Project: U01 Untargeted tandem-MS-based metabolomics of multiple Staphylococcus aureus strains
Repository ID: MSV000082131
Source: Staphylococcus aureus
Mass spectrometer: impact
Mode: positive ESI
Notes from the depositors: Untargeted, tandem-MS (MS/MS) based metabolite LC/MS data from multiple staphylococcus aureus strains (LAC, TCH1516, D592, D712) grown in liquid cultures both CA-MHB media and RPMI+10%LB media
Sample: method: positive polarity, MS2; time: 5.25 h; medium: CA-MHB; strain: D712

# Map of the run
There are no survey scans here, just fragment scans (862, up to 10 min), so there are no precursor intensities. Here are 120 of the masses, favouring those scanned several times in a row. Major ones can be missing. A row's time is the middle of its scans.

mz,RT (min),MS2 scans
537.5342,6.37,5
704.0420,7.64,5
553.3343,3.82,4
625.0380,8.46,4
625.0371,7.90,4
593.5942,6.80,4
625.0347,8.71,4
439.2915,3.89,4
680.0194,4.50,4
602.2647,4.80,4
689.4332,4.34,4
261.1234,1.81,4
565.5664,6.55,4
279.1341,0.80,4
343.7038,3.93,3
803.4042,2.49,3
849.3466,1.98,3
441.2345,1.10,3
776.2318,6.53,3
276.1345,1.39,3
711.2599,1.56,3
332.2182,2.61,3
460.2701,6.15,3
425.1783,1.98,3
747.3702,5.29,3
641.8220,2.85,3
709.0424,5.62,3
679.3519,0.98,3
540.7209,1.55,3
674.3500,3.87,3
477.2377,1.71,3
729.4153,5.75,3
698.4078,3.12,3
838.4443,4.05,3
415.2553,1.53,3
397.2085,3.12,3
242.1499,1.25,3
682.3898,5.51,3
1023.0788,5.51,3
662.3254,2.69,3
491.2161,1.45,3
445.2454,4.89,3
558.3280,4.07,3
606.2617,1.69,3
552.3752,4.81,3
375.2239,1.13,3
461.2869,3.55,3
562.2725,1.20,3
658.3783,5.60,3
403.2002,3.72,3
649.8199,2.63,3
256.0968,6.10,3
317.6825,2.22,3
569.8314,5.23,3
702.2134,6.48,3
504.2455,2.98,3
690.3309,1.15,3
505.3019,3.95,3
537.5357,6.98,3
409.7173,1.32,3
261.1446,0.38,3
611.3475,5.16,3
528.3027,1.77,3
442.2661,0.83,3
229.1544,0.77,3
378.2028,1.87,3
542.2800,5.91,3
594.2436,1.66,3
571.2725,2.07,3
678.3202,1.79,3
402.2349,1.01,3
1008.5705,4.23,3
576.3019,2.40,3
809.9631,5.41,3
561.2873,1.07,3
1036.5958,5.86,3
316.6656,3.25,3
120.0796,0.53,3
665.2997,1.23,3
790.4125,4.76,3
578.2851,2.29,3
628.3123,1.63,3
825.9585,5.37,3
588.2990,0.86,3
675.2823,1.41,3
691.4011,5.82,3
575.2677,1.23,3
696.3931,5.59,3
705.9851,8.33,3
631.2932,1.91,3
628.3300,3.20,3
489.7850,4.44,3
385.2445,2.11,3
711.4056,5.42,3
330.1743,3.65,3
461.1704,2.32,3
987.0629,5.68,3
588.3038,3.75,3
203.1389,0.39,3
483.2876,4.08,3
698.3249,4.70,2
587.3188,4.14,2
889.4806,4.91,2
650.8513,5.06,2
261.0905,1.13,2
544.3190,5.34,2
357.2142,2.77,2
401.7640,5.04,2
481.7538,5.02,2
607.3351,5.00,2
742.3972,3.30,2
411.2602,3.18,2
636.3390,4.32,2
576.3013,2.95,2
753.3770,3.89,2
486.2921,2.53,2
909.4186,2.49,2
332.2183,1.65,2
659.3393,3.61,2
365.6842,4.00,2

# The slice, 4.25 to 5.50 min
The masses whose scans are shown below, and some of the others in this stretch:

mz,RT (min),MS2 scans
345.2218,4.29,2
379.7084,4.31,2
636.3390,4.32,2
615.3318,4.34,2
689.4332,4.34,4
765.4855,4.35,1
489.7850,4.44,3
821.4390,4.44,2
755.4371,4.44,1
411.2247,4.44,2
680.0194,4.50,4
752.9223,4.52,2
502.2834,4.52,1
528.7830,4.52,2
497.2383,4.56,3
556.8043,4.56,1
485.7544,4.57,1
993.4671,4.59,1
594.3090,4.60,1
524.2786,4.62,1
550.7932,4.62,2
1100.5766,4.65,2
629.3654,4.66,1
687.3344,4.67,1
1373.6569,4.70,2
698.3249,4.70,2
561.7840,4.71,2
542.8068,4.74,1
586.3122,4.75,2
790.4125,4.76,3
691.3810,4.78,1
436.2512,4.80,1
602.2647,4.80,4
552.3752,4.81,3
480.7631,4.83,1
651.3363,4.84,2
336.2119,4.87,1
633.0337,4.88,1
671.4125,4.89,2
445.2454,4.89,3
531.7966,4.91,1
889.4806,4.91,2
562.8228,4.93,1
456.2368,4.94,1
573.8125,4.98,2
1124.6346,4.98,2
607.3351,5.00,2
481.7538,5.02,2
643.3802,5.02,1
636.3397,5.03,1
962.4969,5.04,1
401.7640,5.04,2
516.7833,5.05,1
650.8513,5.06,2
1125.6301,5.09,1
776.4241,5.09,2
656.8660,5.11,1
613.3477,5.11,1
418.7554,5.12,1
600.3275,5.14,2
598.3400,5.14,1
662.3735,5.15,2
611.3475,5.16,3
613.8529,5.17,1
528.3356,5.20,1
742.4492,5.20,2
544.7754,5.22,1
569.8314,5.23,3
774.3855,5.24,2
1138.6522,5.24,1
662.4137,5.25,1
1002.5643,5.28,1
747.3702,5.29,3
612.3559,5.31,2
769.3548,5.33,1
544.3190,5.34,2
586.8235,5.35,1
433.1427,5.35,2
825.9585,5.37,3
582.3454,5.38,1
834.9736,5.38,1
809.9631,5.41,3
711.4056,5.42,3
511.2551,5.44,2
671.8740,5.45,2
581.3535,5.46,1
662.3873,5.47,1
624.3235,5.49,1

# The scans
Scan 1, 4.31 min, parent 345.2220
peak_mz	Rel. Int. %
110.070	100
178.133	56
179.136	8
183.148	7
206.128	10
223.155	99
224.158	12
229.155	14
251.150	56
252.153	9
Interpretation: Likely magnesium adduct ion: MgC13H34N2O5Na+.

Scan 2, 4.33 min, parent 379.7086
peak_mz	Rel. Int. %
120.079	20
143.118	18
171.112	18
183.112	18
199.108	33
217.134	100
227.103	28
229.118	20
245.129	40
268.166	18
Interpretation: No formula scored well. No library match.

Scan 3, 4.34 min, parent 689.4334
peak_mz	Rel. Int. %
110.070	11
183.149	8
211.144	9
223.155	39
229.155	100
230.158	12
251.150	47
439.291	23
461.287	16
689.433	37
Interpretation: Tentatively CC(C)CC(NC(=O)C1CCCN1C(=O)C(CC(C)C)NC(=O)C1CCCN1C(=O)C(CC(C)C)NC(=O)C(N)Cc1cnc[nH]1)C(=O)O or a related isomer (C34H56N8O7, [M+H]+).
Assigned peaks:
689.433 C34H57N8O7+ (precursor)
251.150 C12H19N4O2+
229.155 C11H21N2O3+
223.155 C11H19N4O+
211.144 C11H19N2O2+
183.149 C10H19N2O+
110.070 C5H8N3+
Candidates for C34H56N8O7 [M+H]+, with the chance of each:
CC(C)CC(NC(=O)C1CCCN1C(=O)C(CC(C)C)NC(=O)C1CCCN1C(=O)C(CC(C)C)NC(=O)C(N)Cc1cnc[nH]1)C(=O)O 0.31
CC(C)CC(N)C(=O)NC(Cc1cnc[nH]1)C(=O)NC(CC(C)C)C(=O)N1CCCC1C(=O)NC(CC(C)C)C(=O)N1CCCC1C(=O)O 0.04
not listed 0.65

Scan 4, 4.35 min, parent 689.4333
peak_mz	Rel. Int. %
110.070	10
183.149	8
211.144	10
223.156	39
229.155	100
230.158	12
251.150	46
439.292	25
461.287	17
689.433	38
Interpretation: Tentatively CC(C)CC(NC(=O)C1CCCN1C(=O)C(CC(C)C)NC(=O)C1CCCN1C(=O)C(CC(C)C)NC(=O)C(N)Cc1cnc[nH]1)C(=O)O or a related isomer (C34H56N8O7, [M+H]+).
Assigned peaks:
689.433 C34H57N8O7+ (precursor)
229.155 C11H21N2O3+
211.144 C11H19N2O2+
183.149 C10H19N2O+
110.070 C5H8N3+
Candidates for C34H56N8O7 [M+H]+, with the chance of each:
CC(C)CC(NC(=O)C1CCCN1C(=O)C(CC(C)C)NC(=O)C1CCCN1C(=O)C(CC(C)C)NC(=O)C(N)Cc1cnc[nH]1)C(=O)O 0.31
CC(C)CC(N)C(=O)NC(Cc1cnc[nH]1)C(=O)NC(CC(C)C)C(=O)N1CCCC1C(=O)NC(CC(C)C)C(=O)N1CCCC1C(=O)O 0.04
not listed 0.65

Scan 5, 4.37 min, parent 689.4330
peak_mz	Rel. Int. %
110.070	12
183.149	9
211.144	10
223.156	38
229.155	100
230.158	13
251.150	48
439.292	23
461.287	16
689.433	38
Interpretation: Tentatively CC(C)CC(NC(=O)C1CCCN1C(=O)C(CC(C)C)NC(=O)C1CCCN1C(=O)C(CC(C)C)NC(=O)C(N)Cc1cnc[nH]1)C(=O)O or a related isomer (C34H56N8O7, [M+H]+).
Assigned peaks:
689.433 C34H57N8O7+ (precursor)
229.155 C11H21N2O3+
211.144 C11H19N2O2+
183.149 C10H19N2O+
110.070 C5H8N3+
Candidates for C34H56N8O7 [M+H]+, with the chance of each:
CC(C)CC(NC(=O)C1CCCN1C(=O)C(CC(C)C)NC(=O)C1CCCN1C(=O)C(CC(C)C)NC(=O)C(N)Cc1cnc[nH]1)C(=O)O 0.31
CC(C)CC(N)C(=O)NC(Cc1cnc[nH]1)C(=O)NC(CC(C)C)C(=O)N1CCCC1C(=O)NC(CC(C)C)C(=O)N1CCCC1C(=O)O 0.04
not listed 0.65

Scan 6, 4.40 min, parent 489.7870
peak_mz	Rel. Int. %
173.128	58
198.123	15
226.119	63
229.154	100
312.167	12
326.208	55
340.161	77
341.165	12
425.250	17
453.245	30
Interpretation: No formula scored well. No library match.

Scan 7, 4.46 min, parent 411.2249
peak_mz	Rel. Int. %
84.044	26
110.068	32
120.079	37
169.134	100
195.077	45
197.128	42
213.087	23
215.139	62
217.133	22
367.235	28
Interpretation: Losses from the precursor: CO2 to 367.235. By mass alone: 84.044 C4H6NO+. No formula scored well. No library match.

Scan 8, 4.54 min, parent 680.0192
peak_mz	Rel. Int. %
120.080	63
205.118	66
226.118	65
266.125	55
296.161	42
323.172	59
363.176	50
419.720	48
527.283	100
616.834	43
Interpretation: No formula scored well. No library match.

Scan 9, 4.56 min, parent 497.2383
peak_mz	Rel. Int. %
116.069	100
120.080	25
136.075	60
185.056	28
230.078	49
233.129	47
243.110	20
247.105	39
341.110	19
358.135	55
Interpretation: By mass alone: 116.069 C5H10NO2+. No formula scored well. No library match.

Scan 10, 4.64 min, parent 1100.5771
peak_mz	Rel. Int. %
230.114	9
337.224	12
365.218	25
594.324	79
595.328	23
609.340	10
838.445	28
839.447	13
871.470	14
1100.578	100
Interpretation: The ion is C55H78N11O13+. Class: Carboxylic acids and derivatives.

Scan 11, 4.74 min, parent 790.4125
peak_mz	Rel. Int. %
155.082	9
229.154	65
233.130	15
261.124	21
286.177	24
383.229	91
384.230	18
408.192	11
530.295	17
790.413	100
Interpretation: Likely CCC(C)C(NC(=O)C1CCCN1C(=O)CNC(=O)C1CCCN1C(=O)C(Cc1ccccc1)NC(=O)C1CCCN1C(=O)C(N)Cc1ccc(O)cc1)C(=O)O or a close isomer (C41H55N7O9, [M+H]+).
Assigned peaks:
790.413 C41H56N7O9+ (precursor)
261.124 C14H17N2O3+
233.130 C18H17+
229.154 C11H21N2O3+
155.082 C7H11N2O2+

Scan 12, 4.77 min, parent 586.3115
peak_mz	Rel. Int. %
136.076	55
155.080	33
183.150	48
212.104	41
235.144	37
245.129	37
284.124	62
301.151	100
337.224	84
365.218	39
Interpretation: Best ion formula, uncertain: C26H44N5O10+. This spectrum alone may not be enough to confirm it.
Assigned peaks:
337.224 C17H29N4O3+
284.124 C12H18N3O5+
235.144 C13H19N2O2+
183.150 C10H19N2O+
155.080 C7H11N2O2+
136.076 C8H10NO+

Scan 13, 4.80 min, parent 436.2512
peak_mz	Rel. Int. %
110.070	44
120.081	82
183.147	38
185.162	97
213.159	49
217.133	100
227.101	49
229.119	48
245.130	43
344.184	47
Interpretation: By mass alone: 120.081 C8H10N+. No formula scored well. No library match.

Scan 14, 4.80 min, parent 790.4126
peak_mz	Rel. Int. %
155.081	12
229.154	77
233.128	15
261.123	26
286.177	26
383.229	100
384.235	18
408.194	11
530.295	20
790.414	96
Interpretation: Likely CCC(C)C(NC(=O)C1CCCN1C(=O)CNC(=O)C1CCCN1C(=O)C(Cc1ccccc1)NC(=O)C1CCCN1C(=O)C(N)Cc1ccc(O)cc1)C(=O)O or a close isomer (C41H55N7O9, [M+H]+).
Assigned peaks:
790.414 C41H56N7O9+ (precursor)
261.123 C14H17N2O3+
233.128 C13H17N2O2+
229.154 C11H21N2O3+
155.081 C7H11N2O2+

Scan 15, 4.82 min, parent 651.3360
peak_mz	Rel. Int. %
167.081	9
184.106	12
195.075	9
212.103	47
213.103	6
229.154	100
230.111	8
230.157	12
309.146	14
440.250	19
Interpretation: C30H47N6O10+; most likely C30H46N6O10 as [M+H]+. No structure assigned. A better scan would help confirm this.
Assigned peaks:
230.111 C9H16N3O4+
229.154 C11H21N2O3+
213.103 C13H13N2O+
212.103 C9H14N3O3+
195.075 C9H11N2O3+
167.081 C8H11N2O2+

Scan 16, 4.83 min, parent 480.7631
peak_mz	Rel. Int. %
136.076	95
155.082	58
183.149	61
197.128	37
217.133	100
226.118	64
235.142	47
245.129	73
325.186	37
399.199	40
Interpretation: No formula scored well. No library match.

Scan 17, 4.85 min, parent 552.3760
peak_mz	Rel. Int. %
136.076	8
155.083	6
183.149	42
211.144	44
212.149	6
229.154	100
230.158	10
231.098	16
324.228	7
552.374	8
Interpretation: C28H50N5O6+; most likely C28H49N5O6 as [M+H]+. No structure assigned.
Assigned peaks:
552.374 C28H50N5O6+ (precursor)
324.228 C17H30N3O3+
231.098 C9H15N2O5+
229.154 C11H21N2O3+
211.144 C11H19N2O2+
183.149 C10H19N2O+
136.076 C8H10NO+
Candidates for C28H49N5O6 [M+H]+, with the chance of each:
CC(C)CC(N)C(=O)N1CCCC1C(=O)NC(CC(C)C)C(=O)N1CCCC1C(=O)NC(CC(C)C)C(=O)O 0.11
CCC(C)C(N)C(=O)N1CCCC1C(=O)NC(C(=O)N1CCCC1C(=O)NC(C(=O)O)C(C)CC)C(C)CC (in silico) 0.04
not listed 0.85

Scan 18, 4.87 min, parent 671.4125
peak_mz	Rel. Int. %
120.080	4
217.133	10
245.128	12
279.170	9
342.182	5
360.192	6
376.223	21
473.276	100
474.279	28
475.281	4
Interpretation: Tentatively CC(C)CC(NC(=O)C(Cc1ccccc1)NC(=O)C1CCCN1C(=O)C1CCCN1C(=O)C(NC(=O)C(N)C(C)C)C(C)C)C(=O)O or a related isomer (C35H54N6O7, [M+H]+). Class: Polypeptides.
Assigned peaks:
473.276 C25H37N4O5+
279.170 C15H23N2O3+
245.128 C14H17N2O2+
217.133 C13H17N2O+
120.080 C8H10N+

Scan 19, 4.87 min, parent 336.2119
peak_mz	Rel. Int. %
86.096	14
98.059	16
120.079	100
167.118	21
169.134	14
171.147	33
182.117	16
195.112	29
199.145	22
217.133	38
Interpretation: By mass alone: 169.134 C9H17N2O+, 167.118 C9H15N2O+, 86.096 C5H12N+. No formula scored well. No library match.

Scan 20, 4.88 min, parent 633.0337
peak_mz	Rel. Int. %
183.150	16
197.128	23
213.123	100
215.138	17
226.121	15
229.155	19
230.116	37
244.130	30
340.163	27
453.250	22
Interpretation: No formula scored well. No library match.

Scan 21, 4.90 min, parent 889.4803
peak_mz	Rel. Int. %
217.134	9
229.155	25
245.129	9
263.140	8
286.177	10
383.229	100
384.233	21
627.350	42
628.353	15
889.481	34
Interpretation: Tentatively CCC(C)C(NC(=O)C1CCCN1C(=O)CNC(=O)C1CCCN1C(=O)C(Cc1ccccc1)NC(=O)C1CCCN1C(=O)C(Cc1ccc(O)cc1)NC(=O)C(N)C(C)C)C(=O)O or a related isomer (C46H64N8O10, [M+H]+). Class: Carboxylic acids and derivatives.
Assigned peaks:
889.481 C46H65N8O10+ (precursor)
229.155 C11H21N2O3+
217.134 C13H17N2O+
Candidates for C46H64N8O10 [M+H]+, with the chance of each:
CCC(C)C(NC(=O)C1CCCN1C(=O)CNC(=O)C1CCCN1C(=O)C(Cc1ccccc1)NC(=O)C1CCCN1C(=O)C(Cc1ccc(O)cc1)NC(=O)C(N)C(C)C)C(=O)O 0.38
not listed 0.62

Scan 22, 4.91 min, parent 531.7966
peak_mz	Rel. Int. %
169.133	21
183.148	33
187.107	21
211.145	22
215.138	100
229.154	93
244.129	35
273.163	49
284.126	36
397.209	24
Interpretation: No formula scored well. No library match.

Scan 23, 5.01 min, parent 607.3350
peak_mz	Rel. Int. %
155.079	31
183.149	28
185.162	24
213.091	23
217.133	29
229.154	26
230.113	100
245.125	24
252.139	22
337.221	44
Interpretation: No formula scored well. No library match.

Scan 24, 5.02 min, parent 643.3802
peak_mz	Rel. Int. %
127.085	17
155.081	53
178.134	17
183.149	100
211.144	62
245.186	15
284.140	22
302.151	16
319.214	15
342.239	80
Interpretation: C33H51N6O7+; most likely C33H50N6O7 as [M+H]+. No structure assigned. Class: Polypeptides.
Assigned peaks:
245.186 C12H25N2O3+
211.144 C11H19N2O2+
183.149 C10H19N2O+
178.134 C10H16N3+
155.081 C7H11N2O2+
Candidates for C33H50N6O7 [M+H]+, with the chance of each:
CCC(C)C(NC(=O)C(NC(=O)C1CCCN1C(=O)C(Cc1ccccc1)NC(=O)C1CCCN1C(=O)CN)C(C)CC)C(=O)O 0.09
CCC(C)C(NC(=O)C1CCCN1C(=O)C(Cc1ccccc1)NC(=O)C1CCCN1C(=O)CN)C(=O)NC(CC(C)C)C(=O)O 0.03
not listed 0.88

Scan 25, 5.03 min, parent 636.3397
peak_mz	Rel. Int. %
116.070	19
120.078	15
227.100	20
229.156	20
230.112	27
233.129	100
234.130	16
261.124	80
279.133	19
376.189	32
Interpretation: C34H46N5O7+; most likely C34H45N5O7 as [M+H]+. No structure assigned.
Assigned peaks:
376.189 C24H26NO3+
279.133 C14H19N2O4+
230.112 C9H16N3O4+
116.070 C5H10NO2+
Candidates for C34H45N5O7 [M+H]+, with the chance of each:
CCC(C)C(NC(=O)C(N)Cc1ccccc1)C(=O)N1CCCC1C(=O)NC(Cc1ccc(O)cc1)C(=O)N1CCCC1C(=O)O (in silico) 0.07
CC(C)CC(NC(=O)C(N)Cc1ccccc1)C(=O)N1CCCC1C(=O)NC(Cc1ccc(O)cc1)C(=O)N1CCCC1C(=O)O (in silico) 0.05
not listed 0.88

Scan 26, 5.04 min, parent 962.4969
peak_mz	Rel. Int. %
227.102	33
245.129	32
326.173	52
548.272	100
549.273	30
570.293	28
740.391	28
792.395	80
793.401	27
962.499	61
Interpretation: C48H68N9O12+; most likely C48H67N9O12 as [M+H]+. No structure assigned.
Candidates for C48H67N9O12 [M+H]+, with the chance of each:
CC(NC(=O)C(N)C(C)C)C(=O)N1CCCC1C(=O)NC(Cc1ccccc1)C(=O)N1CCCC1C(=O)NC(CCC(=O)O)C(=O)NC(C(=O)NC(Cc1ccccc1)C(=O)NCC(=O)O)C(C)C (in silico) 0.14
not listed 0.86

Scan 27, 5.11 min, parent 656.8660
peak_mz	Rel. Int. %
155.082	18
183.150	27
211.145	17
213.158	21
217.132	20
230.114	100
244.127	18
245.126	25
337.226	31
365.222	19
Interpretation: No formula scored well. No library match.

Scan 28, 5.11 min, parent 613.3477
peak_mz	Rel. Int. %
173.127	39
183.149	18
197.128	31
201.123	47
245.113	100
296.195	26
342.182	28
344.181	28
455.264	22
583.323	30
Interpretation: Best ion formula, uncertain: C29H49N4O10+.
Assigned peaks:
455.264 C24H39O8+
296.195 C15H26N3O3+
245.113 C10H17N2O5+
201.123 C9H17N2O3+
197.128 C10H17N2O2+
183.149 C10H19N2O+
173.127 C8H17N2O2+

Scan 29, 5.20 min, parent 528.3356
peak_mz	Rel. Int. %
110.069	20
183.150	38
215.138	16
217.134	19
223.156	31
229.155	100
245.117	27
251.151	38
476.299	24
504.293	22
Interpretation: No formula scored well. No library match.

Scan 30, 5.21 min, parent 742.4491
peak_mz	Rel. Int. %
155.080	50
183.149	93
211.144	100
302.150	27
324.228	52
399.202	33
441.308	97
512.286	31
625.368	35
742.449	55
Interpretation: Tentatively CCC(C)C(NC(=O)C(NC(=O)C1CCCN1C(=O)C(Cc1ccccc1)NC(=O)C1CCCN1C(=O)CN)C(C)CC)C(=O)NC(C(=O)O)C(C)C or a related isomer (C38H59N7O8, [M+H]+). Class: Polypeptides.
Assigned peaks:
742.449 C38H60N7O8+ (precursor)
512.286 C27H38N5O5+
302.150 C16H20N3O3+
211.144 C11H19N2O2+
183.149 C10H19N2O+
Candidates for C38H59N7O8 [M+H]+, with the chance of each:
CCC(C)C(NC(=O)C(NC(=O)C1CCCN1C(=O)C(Cc1ccccc1)NC(=O)C1CCCN1C(=O)CN)C(C)CC)C(=O)NC(C(=O)O)C(C)C 0.42
CCC(C)C(NC(=O)C1CCCN1C(=O)C(Cc1ccccc1)NC(=O)C1CCCN1C(=O)CN)C(=O)NC(CC(C)C)C(=O)NC(C(=O)O)C(C)C 0.12
not listed 0.46

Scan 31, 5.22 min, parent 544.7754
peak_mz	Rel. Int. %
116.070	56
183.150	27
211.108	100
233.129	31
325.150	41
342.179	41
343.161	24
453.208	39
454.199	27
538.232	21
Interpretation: By mass alone: 116.070 C5H10NO2+. No formula scored well. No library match.

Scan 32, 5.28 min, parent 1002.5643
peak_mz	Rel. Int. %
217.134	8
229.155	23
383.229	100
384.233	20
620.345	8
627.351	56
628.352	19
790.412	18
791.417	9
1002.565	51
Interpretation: C52H76N9O11+; most likely C52H75N9O11 as [M+H]+. No structure assigned.
Assigned peaks:
1002.565 C52H76N9O11+ (precursor)
229.155 C11H21N2O3+
217.134 C13H17N2O+

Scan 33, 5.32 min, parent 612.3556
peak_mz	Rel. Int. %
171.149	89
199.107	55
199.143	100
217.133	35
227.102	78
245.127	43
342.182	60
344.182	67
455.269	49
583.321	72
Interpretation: No formula scored well. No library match.

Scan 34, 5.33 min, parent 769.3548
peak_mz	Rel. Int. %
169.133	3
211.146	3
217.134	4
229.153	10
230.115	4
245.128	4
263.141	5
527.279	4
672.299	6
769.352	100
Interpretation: C39H50N6NaO9+; most likely C39H50N6O9 as [M+Na]+. No structure assigned. Class: Polypeptides. Another ion of the same compound would help confirm this.
Assigned peaks:
769.352 C39H50N6NaO9+ (precursor)
217.134 C13H17N2O+
169.133 C9H17N2O+

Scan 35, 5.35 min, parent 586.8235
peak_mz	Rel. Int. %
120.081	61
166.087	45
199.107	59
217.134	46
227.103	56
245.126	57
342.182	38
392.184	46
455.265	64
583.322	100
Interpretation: By mass alone: 120.081 C8H10N+. No formula scored well. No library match.

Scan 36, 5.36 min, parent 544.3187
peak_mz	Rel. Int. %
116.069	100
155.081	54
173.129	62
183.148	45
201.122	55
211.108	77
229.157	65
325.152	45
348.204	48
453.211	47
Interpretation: By mass alone: 116.069 C5H10NO2+. Candidate ion formulas, none certain: C30H46N3O4S+ 0.09. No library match.

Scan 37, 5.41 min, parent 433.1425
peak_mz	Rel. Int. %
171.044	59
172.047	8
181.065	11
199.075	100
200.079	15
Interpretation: Likely CCOc1ccc2ccccc2c1C(=O)NC(C(=O)O)C1NC(C(=O)O)C(C)(C)S1 (C21H24N2O6S, [M+H]+).
Candidates for C21H24N2O6S [M+H]+, with the chance of each:
CCOc1ccc2ccccc2c1C(=O)NC(C(=O)O)C1NC(C(=O)O)C(C)(C)S1 0.70
not listed 0.30

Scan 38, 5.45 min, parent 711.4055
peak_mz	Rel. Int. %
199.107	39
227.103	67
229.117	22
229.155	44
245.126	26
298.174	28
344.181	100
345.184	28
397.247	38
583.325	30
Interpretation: No formula scored well. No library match.

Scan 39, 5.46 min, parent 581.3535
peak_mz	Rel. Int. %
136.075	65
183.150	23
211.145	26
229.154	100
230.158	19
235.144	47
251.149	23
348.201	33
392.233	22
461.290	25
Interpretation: No formula scored well. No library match.

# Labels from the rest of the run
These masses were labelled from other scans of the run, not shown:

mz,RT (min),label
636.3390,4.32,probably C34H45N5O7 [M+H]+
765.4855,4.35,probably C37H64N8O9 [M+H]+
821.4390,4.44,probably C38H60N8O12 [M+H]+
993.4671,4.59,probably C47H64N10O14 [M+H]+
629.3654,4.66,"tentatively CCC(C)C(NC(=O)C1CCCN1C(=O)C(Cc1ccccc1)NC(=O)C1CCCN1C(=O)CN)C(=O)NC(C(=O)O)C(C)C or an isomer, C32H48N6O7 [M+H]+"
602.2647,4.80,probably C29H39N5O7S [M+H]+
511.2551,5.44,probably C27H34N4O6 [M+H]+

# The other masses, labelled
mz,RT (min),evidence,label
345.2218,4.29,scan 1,probably a magnesium adduct ion
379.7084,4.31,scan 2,unlabelled
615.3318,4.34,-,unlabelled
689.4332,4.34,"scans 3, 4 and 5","tentatively CC(C)CC(NC(=O)C1CCCN1C(=O)C(CC(C)C)NC(=O)C1CCCN1C(=O)C(CC(C)C)NC(=O)C(N)Cc1cnc[nH]1)C(=O)O or an isomer, C34H56N8O7 [M+H]+"
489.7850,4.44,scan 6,unlabelled
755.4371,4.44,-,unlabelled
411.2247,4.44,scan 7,unlabelled
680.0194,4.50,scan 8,unlabelled
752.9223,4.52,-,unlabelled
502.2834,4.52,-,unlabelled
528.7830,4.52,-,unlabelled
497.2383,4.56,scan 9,unlabelled
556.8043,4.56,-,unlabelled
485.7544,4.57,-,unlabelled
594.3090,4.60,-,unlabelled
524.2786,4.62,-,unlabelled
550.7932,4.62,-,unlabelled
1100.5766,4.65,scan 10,C55H78N11O13+
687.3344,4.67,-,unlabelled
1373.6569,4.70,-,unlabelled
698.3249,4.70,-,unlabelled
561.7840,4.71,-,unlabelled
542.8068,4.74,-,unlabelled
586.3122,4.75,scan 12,tentatively C26H44N5O10+
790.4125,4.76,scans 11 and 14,"likely CCC(C)C(NC(=O)C1CCCN1C(=O)CNC(=O)C1CCCN1C(=O)C(Cc1ccccc1)NC(=O)C1CCCN1C(=O)C(N)Cc1ccc(O)cc1)C(=O)O or an isomer, C41H55N7O9 [M+H]+"
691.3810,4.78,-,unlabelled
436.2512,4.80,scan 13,unlabelled
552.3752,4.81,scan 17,probably C28H49N5O6 [M+H]+
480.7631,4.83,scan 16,unlabelled
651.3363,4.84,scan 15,probably C30H46N6O10 [M+H]+
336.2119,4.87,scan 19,unlabelled
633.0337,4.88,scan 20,unlabelled
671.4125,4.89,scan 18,"tentatively CC(C)CC(NC(=O)C(Cc1ccccc1)NC(=O)C1CCCN1C(=O)C1CCCN1C(=O)C(NC(=O)C(N)C(C)C)C(C)C)C(=O)O or an isomer, C35H54N6O7 [M+H]+"
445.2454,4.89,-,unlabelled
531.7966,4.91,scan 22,unlabelled
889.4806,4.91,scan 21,"tentatively CCC(C)C(NC(=O)C1CCCN1C(=O)CNC(=O)C1CCCN1C(=O)C(Cc1ccccc1)NC(=O)C1CCCN1C(=O)C(Cc1ccc(O)cc1)NC(=O)C(N)C(C)C)C(=O)O or an isomer, C46H64N8O10 [M+H]+"
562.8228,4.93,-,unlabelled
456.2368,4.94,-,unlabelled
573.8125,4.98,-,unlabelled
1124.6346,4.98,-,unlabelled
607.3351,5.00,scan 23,unlabelled
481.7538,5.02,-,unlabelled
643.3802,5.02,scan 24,probably C33H50N6O7 [M+H]+
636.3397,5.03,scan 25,probably C34H45N5O7 [M+H]+
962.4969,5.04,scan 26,probably C48H67N9O12 [M+H]+
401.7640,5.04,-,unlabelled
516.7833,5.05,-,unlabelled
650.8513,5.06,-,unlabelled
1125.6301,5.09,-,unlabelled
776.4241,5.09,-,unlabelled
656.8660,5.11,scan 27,unlabelled
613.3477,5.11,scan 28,tentatively C29H49N4O10+
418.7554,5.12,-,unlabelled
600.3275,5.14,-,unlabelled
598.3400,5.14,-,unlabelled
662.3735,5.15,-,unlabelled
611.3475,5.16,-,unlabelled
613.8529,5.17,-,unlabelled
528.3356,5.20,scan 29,unlabelled
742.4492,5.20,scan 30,"tentatively CCC(C)C(NC(=O)C(NC(=O)C1CCCN1C(=O)C(Cc1ccccc1)NC(=O)C1CCCN1C(=O)CN)C(C)CC)C(=O)NC(C(=O)O)C(C)C or an isomer, C38H59N7O8 [M+H]+"
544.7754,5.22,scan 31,unlabelled
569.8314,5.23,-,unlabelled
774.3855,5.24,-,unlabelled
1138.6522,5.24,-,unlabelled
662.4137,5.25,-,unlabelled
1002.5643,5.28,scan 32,probably C52H75N9O11 [M+H]+
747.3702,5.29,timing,probably [M+H]+ of the molecule that gives 769.3548 (C39H50N6O9)
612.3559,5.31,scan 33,unlabelled
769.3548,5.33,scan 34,probably C39H50N6O9 [M+Na]+
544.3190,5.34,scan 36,unlabelled
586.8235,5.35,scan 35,unlabelled
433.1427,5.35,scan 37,"likely CCOc1ccc2ccccc2c1C(=O)NC(C(=O)O)C1NC(C(=O)O)C(C)(C)S1, C21H24N2O6S [M+H]+"
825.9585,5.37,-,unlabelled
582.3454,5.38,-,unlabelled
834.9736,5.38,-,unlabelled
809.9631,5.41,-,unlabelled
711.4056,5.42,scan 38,unlabelled
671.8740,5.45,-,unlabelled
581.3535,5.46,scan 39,unlabelled
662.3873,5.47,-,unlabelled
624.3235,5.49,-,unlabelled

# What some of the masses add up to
- At 5.33 min, 2 masses probably come from one molecule, C39H50N6O9: 769.3548 [M+Na]+ and 747.3702 [M+H]+.